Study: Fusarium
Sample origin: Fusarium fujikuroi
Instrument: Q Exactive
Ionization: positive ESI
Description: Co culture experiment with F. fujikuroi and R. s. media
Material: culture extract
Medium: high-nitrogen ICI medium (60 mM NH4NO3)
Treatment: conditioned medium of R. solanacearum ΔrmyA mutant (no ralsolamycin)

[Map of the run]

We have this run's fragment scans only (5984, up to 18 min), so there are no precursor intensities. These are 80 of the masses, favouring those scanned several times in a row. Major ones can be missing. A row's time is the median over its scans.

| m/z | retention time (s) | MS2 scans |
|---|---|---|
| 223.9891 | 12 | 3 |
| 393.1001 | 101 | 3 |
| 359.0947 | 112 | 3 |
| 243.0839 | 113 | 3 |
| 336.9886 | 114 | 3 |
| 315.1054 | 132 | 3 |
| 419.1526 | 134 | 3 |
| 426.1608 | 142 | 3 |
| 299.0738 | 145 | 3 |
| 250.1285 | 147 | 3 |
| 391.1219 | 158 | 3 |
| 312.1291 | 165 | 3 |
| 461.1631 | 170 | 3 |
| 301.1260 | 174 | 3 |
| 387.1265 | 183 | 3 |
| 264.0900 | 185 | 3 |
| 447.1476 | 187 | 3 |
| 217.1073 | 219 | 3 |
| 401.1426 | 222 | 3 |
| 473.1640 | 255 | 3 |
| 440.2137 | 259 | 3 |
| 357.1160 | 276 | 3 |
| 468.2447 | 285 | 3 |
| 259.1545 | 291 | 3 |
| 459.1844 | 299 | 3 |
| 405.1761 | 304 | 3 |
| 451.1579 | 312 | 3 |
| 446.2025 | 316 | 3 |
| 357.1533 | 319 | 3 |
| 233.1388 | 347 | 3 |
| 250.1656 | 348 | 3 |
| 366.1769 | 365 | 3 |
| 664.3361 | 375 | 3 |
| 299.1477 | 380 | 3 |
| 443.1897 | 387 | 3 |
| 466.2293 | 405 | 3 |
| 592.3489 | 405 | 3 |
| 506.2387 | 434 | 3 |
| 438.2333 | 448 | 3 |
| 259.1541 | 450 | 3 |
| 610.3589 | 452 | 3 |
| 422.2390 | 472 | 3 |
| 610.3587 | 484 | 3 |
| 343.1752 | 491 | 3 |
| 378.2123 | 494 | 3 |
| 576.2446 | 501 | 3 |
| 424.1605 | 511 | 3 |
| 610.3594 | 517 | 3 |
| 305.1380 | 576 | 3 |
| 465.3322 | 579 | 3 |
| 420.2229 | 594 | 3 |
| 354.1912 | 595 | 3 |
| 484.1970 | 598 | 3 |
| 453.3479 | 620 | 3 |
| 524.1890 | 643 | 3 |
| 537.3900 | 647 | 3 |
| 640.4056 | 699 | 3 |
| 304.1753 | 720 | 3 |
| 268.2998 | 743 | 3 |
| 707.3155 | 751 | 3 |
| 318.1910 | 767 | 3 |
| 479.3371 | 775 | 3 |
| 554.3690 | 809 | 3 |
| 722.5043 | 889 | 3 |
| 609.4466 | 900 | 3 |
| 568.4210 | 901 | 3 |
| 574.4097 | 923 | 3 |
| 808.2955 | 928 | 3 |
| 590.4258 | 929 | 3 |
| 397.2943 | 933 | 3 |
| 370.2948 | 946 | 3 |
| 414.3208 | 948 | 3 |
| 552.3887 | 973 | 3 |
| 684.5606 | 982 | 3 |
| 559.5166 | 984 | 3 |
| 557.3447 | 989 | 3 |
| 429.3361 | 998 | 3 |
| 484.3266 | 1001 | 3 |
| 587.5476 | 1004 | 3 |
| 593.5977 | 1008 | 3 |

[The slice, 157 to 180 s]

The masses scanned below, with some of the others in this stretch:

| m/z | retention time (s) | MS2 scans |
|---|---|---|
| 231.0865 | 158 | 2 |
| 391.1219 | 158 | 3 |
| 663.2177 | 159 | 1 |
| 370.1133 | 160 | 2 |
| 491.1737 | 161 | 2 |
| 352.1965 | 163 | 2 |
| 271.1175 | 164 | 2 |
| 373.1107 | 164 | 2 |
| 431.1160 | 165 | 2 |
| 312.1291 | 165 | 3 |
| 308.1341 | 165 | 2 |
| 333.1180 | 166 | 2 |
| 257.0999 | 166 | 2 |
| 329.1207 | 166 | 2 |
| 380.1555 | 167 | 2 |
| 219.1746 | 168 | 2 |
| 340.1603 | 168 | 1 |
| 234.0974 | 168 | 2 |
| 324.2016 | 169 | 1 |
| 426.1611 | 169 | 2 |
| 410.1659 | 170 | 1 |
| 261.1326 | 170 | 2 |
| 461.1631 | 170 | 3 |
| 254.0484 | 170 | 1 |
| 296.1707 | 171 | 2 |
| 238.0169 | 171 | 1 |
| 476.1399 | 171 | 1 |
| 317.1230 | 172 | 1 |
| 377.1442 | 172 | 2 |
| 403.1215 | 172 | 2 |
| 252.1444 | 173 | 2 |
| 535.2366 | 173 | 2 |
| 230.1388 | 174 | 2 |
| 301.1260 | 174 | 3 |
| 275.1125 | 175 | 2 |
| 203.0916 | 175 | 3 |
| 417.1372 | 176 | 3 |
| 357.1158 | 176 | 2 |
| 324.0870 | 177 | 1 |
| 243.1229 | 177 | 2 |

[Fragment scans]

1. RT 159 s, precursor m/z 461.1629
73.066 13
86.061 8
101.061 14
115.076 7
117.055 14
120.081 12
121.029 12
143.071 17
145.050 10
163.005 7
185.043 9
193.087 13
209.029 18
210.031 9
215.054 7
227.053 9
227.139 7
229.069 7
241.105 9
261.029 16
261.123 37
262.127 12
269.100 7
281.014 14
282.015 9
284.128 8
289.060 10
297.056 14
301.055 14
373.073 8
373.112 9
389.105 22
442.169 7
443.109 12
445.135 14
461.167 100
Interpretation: Fragments with one fitting formula: 120.081 C8H10N+, 117.055 C5H9O3+, 101.061 C5H9O2+, 86.061 C4H8NO+, 73.066 C4H9O+. Possible markers: 120.081 (phenylalanine immonium).

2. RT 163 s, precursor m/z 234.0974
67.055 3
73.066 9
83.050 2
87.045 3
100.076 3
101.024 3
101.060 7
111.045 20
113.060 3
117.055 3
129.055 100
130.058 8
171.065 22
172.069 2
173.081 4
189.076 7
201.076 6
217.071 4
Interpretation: C9H16NO6+; most likely C9H12O6 as [M+NH4]+. No structure assigned.
Peak formulas, by exact mass:
- m/z 189.076 C8H13O5+ (CH3NO lost)
- m/z 173.081 C8H13O4+ (CH3NO2 lost)
- m/z 171.065 C8H11O4+ (CH5NO2 lost)
- m/z 129.055 C6H9O3+
- m/z 111.045 C6H7O2+
- m/z 101.060 C5H9O2+
- m/z 73.066 C4H9O+

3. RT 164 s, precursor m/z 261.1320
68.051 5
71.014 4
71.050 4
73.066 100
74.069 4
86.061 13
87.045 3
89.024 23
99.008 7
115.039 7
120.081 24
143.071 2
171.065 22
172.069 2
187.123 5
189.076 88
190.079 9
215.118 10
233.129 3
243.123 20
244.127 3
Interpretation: Neutral losses: H2O to 243.123. Fragments with one fitting formula: 120.081 C8H10N+, 115.039 C5H7O3+, 86.061 C4H8NO+, 73.066 C4H9O+. Possible markers: 120.081 (phenylalanine immonium).

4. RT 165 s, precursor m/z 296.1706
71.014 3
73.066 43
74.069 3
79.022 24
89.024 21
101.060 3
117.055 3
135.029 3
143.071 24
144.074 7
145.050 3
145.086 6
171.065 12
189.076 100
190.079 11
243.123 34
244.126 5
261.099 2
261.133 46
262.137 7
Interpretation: C12H26NO7+; most likely C12H22O7 as [M+NH4]+. No structure assigned.
Peak formulas, by exact mass:
- m/z 261.133 C12H21O6+ (H2O + NH3 lost)
- m/z 243.123 C12H19O5+ (2 H2O + NH3 lost)
- m/z 145.086 C7H13O3+
- m/z 89.024 C3H5O3+
- m/z 73.066 C4H9O+

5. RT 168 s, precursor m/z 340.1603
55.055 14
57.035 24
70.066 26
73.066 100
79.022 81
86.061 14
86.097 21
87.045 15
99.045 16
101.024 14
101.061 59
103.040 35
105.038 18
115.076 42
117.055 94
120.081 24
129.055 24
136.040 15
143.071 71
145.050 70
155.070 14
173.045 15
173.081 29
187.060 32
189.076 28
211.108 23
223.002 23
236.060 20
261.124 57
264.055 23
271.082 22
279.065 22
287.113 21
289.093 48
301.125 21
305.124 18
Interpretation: Neutral losses: H2O + NH3 to 305.124. Fragments with one fitting formula: 120.081 C8H10N+, 117.055 C5H9O3+, 103.040 C4H7O3+, 101.061 C5H9O2+, 101.024 C4H5O3+, 99.045 C5H7O2+, 87.045 C4H7O2+, 86.097 C5H12N+, 86.061 C4H8NO+, 73.066 C4H9O+, 70.066 C4H8N+, 57.035 C3H5O+, 55.055 C4H7+. Possible markers: 120.081 (phenylalanine immonium), 86.097 (leucine or isoleucine immonium), 70.066 (proline immonium).

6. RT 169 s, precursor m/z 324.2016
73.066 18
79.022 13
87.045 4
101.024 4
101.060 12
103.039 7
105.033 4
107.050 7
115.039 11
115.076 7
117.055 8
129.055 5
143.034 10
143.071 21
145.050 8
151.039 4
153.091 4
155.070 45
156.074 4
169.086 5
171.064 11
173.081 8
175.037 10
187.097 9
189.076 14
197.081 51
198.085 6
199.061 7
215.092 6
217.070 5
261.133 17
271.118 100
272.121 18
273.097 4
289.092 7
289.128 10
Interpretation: Fragments with one fitting formula: 117.055 C5H9O3+, 115.039 C5H7O3+, 103.039 C4H7O3+, 101.060 C5H9O2+, 73.066 C4H9O+.

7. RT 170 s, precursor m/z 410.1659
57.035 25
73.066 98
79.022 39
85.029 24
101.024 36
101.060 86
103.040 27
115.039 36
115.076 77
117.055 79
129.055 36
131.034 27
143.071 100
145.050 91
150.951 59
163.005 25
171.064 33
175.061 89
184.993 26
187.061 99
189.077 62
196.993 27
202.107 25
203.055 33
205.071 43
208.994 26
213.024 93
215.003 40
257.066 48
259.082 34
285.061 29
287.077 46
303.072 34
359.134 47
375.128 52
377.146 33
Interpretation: Fragments with one fitting formula: 117.055 C5H9O3+, 115.039 C5H7O3+, 103.040 C4H7O3+, 101.060 C5H9O2+, 101.024 C4H5O3+, 85.029 C4H5O2+, 73.066 C4H9O+, 57.035 C3H5O+.

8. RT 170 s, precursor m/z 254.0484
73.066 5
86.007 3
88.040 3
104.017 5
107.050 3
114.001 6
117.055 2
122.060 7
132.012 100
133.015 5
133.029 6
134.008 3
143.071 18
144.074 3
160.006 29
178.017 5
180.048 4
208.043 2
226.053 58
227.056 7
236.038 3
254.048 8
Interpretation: Tentative composition C11H12NO4S+.
Peak formulas, by exact mass:
- m/z 254.048 C11H12NO4S+ precursor
- m/z 226.053 C10H12NO3S+ (CO lost)
- m/z 180.048 C9H10NOS+ (C2H2O3 lost)
- m/z 178.017 C5H8NO4S+ (C6H4 lost)
- m/z 160.006 C5H6NO3S+ (C6H6O lost)
- m/z 133.029 C8H5O2+
- m/z 132.012 C4H6NO2S+
- m/z 122.060 C7H8NO+
- m/z 114.001 C4H4NOS+
- m/z 104.017 C3H6NOS+

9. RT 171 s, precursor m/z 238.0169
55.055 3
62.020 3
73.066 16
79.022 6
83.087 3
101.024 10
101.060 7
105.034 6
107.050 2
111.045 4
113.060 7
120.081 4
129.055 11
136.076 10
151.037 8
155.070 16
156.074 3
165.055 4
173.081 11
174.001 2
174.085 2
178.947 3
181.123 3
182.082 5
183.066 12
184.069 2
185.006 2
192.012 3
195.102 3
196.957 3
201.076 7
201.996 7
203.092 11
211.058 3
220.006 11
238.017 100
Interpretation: Neutral losses: H2O to 220.006, 2 H2O to 201.996, CH2O2 to 192.012, CH2O2 + H2O to 174.001. Fragments with one fitting formula: 107.050 C7H7O+.

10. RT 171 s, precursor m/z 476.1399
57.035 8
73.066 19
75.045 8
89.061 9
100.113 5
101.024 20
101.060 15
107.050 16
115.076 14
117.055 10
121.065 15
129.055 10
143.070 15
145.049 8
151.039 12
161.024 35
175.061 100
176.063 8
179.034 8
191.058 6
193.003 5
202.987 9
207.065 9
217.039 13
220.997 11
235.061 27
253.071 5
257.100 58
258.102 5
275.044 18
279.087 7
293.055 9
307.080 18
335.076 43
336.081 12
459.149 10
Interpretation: Fragments with one fitting formula: 129.055 C6H9O3+, 117.055 C5H9O3+, 101.060 C5H9O2+, 101.024 C4H5O3+, 89.061 C4H9O2+, 75.045 C3H7O2+, 73.066 C4H9O+, 57.035 C3H5O+.

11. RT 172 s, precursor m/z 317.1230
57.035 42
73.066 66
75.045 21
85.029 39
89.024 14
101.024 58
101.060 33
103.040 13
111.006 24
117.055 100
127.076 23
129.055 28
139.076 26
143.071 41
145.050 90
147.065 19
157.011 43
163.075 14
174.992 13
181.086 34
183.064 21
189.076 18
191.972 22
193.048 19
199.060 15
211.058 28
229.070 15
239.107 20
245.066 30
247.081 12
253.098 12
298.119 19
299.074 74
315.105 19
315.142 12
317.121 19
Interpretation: Fragments with one fitting formula: 117.055 C5H9O3+, 103.040 C4H7O3+, 101.060 C5H9O2+, 101.024 C4H5O3+, 89.024 C3H5O3+, 85.029 C4H5O2+, 75.045 C3H7O2+, 73.066 C4H9O+, 57.035 C3H5O+.

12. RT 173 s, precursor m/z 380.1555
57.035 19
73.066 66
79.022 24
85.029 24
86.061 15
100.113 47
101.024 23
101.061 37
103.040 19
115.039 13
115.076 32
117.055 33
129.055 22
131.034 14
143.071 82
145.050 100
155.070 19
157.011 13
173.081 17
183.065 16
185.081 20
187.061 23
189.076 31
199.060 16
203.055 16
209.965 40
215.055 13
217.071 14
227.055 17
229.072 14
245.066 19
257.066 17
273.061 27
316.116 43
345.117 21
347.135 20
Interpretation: Tentative composition C15H26NO10+.
Peak formulas, by exact mass:
- m/z 316.116 C14H20O8+•
- m/z 245.066 C10H13O7+
- m/z 229.072 C10H13O6+
- m/z 217.071 C9H13O6+
- m/z 215.055 C9H11O6+
- m/z 203.055 C8H11O6+
- m/z 199.060 C9H11O5+
- m/z 189.076 C8H13O5+
- m/z 187.061 C8H11O5+
- m/z 185.081 C9H13O4+
- m/z 183.065 C9H11O4+
- m/z 173.081 C8H13O4+
- m/z 155.070 C8H11O3+
- m/z 145.050 C6H9O4+
- m/z 131.034 C5H7O4+
- m/z 129.055 C6H9O3+
- m/z 117.055 C5H9O3+
- m/z 115.076 C6H11O2+
- m/z 115.039 C5H7O3+
- m/z 103.040 C4H7O3+
- m/z 101.061 C5H9O2+
- m/z 101.024 C4H5O3+
- m/z 85.029 C4H5O2+
- m/z 73.066 C4H9O+
- m/z 57.035 C3H5O+

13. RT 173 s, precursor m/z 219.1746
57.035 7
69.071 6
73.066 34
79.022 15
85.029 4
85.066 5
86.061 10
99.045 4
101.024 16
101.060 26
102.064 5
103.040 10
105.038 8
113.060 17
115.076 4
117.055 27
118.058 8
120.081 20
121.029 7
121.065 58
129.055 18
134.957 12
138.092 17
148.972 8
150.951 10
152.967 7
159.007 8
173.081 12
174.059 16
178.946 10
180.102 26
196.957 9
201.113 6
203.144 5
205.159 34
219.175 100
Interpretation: Fragments with one fitting formula: 85.066 C5H9O+, 73.066 C4H9O+, 69.071 C5H9+, 57.035 C3H5O+.

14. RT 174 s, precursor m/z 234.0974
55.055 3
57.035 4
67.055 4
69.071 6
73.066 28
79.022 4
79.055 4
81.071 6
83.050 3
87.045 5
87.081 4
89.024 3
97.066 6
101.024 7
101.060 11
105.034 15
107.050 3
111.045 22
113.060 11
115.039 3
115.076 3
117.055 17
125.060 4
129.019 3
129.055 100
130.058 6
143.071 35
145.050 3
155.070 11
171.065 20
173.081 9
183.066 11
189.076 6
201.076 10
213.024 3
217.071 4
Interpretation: C9H16NO6+; most likely C9H12O6 as [M+NH4]+. No structure assigned.
Peak formulas, by exact mass:
- m/z 217.071 C9H13O6+ (NH3 lost)
- m/z 189.076 C8H13O5+ (CH3NO lost)
- m/z 173.081 C8H13O4+ (CH3NO2 lost)
- m/z 171.065 C8H11O4+ (CH5NO2 lost)
- m/z 155.070 C8H11O3+ (CH5NO3 lost)
- m/z 129.055 C6H9O3+
- m/z 125.060 C7H9O2+
- m/z 117.055 C5H9O3+
- m/z 113.060 C6H9O2+
- m/z 111.045 C6H7O2+
- m/z 105.034 C7H5O+
- m/z 101.060 C5H9O2+
- m/z 101.024 C4H5O3+
- m/z 97.066 C6H9O+
- m/z 87.045 C4H7O2+
- m/z 81.071 C6H9+
- m/z 79.055 C6H7+
- m/z 73.066 C4H9O+
- m/z 69.071 C5H9+

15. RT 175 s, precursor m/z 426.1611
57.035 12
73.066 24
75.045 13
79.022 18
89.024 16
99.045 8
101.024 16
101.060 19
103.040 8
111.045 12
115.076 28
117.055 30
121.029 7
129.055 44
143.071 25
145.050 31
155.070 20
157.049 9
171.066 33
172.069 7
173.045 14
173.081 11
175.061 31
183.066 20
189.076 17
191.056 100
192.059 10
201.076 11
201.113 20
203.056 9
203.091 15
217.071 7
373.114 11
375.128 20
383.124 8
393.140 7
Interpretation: Tentative composition C16H28NO12+.
Peak formulas, by exact mass:
- m/z 373.114 C16H21O10+ (2 H2O + NH3 lost)
- m/z 217.071 C9H13O6+
- m/z 203.091 C9H15O5+
- m/z 203.056 C8H11O6+
- m/z 201.113 C10H17O4+
- m/z 201.076 C9H13O5+
- m/z 191.056 C7H11O6+
- m/z 189.076 C8H13O5+
- m/z 183.066 C9H11O4+
- m/z 175.061 C7H11O5+
- m/z 173.081 C8H13O4+
- m/z 173.045 C7H9O5+
- m/z 171.066 C8H11O4+
- m/z 157.049 C7H9O4+
- m/z 155.070 C8H11O3+
- m/z 145.050 C6H9O4+
- m/z 129.055 C6H9O3+
- m/z 121.029 C7H5O2+
- m/z 117.055 C5H9O3+
- m/z 115.076 C6H11O2+
- m/z 111.045 C6H7O2+
- m/z 103.040 C4H7O3+
- m/z 101.060 C5H9O2+
- m/z 101.024 C4H5O3+
- m/z 99.045 C5H7O2+
- m/z 89.024 C3H5O3+
- m/z 75.045 C3H7O2+
- m/z 73.066 C4H9O+
- m/z 57.035 C3H5O+

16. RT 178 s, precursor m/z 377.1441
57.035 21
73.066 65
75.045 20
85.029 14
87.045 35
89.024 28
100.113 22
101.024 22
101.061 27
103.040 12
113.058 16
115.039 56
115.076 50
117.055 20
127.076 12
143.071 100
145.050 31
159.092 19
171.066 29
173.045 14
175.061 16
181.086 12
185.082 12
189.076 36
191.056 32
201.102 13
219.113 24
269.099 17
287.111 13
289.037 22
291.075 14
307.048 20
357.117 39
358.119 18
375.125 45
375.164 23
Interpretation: Tentative composition C16H25O10+.
Peak formulas, by exact mass:
- m/z 191.056 C7H11O6+
- m/z 189.076 C8H13O5+
- m/z 185.082 C9H13O4+
- m/z 181.086 C10H13O3+
- m/z 175.061 C7H11O5+
- m/z 173.045 C7H9O5+
- m/z 171.066 C8H11O4+
- m/z 145.050 C6H9O4+
- m/z 127.076 C7H11O2+
- m/z 117.055 C5H9O3+
- m/z 115.076 C6H11O2+
- m/z 115.039 C5H7O3+
- m/z 103.040 C4H7O3+
- m/z 101.061 C5H9O2+
- m/z 101.024 C4H5O3+
- m/z 89.024 C3H5O3+
- m/z 87.045 C4H7O2+
- m/z 85.029 C4H5O2+
- m/z 75.045 C3H7O2+
- m/z 73.066 C4H9O+
- m/z 57.035 C3H5O+

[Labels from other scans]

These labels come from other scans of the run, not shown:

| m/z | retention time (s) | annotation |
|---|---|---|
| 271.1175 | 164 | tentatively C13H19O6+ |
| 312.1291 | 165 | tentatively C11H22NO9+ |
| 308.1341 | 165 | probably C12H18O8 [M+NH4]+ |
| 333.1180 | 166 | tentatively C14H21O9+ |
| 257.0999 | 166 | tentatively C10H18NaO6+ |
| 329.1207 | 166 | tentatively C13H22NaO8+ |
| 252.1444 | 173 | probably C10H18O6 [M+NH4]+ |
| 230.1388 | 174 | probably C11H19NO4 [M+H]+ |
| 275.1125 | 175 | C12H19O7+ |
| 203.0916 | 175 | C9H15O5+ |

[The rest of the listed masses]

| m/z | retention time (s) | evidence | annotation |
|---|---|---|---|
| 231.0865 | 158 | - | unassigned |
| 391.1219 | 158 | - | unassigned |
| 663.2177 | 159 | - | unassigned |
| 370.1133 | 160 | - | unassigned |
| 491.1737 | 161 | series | probably an ethoxylated polymer, in a series 44.026 Da apart in neutral mass |
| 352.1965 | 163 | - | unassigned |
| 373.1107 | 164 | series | probably an ethoxylated polymer, in a series 44.026 Da apart in neutral mass |
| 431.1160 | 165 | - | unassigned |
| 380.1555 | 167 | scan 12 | tentatively C15H26NO10+ |
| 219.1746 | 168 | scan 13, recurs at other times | unassigned (perhaps background, or a peak's tail) |
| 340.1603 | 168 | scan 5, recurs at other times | unassigned (perhaps background, or a peak's tail) |
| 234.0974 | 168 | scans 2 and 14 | probably C9H12O6 [M+NH4]+ |
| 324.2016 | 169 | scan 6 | unassigned |
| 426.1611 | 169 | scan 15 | tentatively C16H28NO12+ |
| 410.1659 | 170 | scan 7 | unassigned |
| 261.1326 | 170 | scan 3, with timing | probably [M+H-H2O]+ of the molecule that gives 296.1707 (C12H22O7) |
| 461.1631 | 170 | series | probably an ethoxylated polymer, in a series 44.026 Da apart in neutral mass |
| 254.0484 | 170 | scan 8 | tentatively C11H12NO4S+ |
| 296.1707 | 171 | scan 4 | probably C12H22O7 [M+NH4]+ |
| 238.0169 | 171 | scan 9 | unassigned |
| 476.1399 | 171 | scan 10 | unassigned |
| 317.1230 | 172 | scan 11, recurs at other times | unassigned (perhaps background, or a peak's tail) |
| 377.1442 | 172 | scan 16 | tentatively C16H25O10+ |
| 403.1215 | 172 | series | probably an ethoxylated polymer, in a series 44.026 Da apart in neutral mass |
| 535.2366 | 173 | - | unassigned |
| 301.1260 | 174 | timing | probably [M+Na]+ of the molecule that gives 296.1707 (C12H22O7) |
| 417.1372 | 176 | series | probably an ethoxylated polymer, in a series 44.026 Da apart in neutral mass |
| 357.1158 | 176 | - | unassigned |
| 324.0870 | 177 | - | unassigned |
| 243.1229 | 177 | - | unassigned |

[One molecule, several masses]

- At 171 s, 3 masses probably come from one molecule, C12H22O7: 296.1707 [M+NH4]+, 301.1260 [M+Na]+ and 261.1326 [M+H-H2O]+.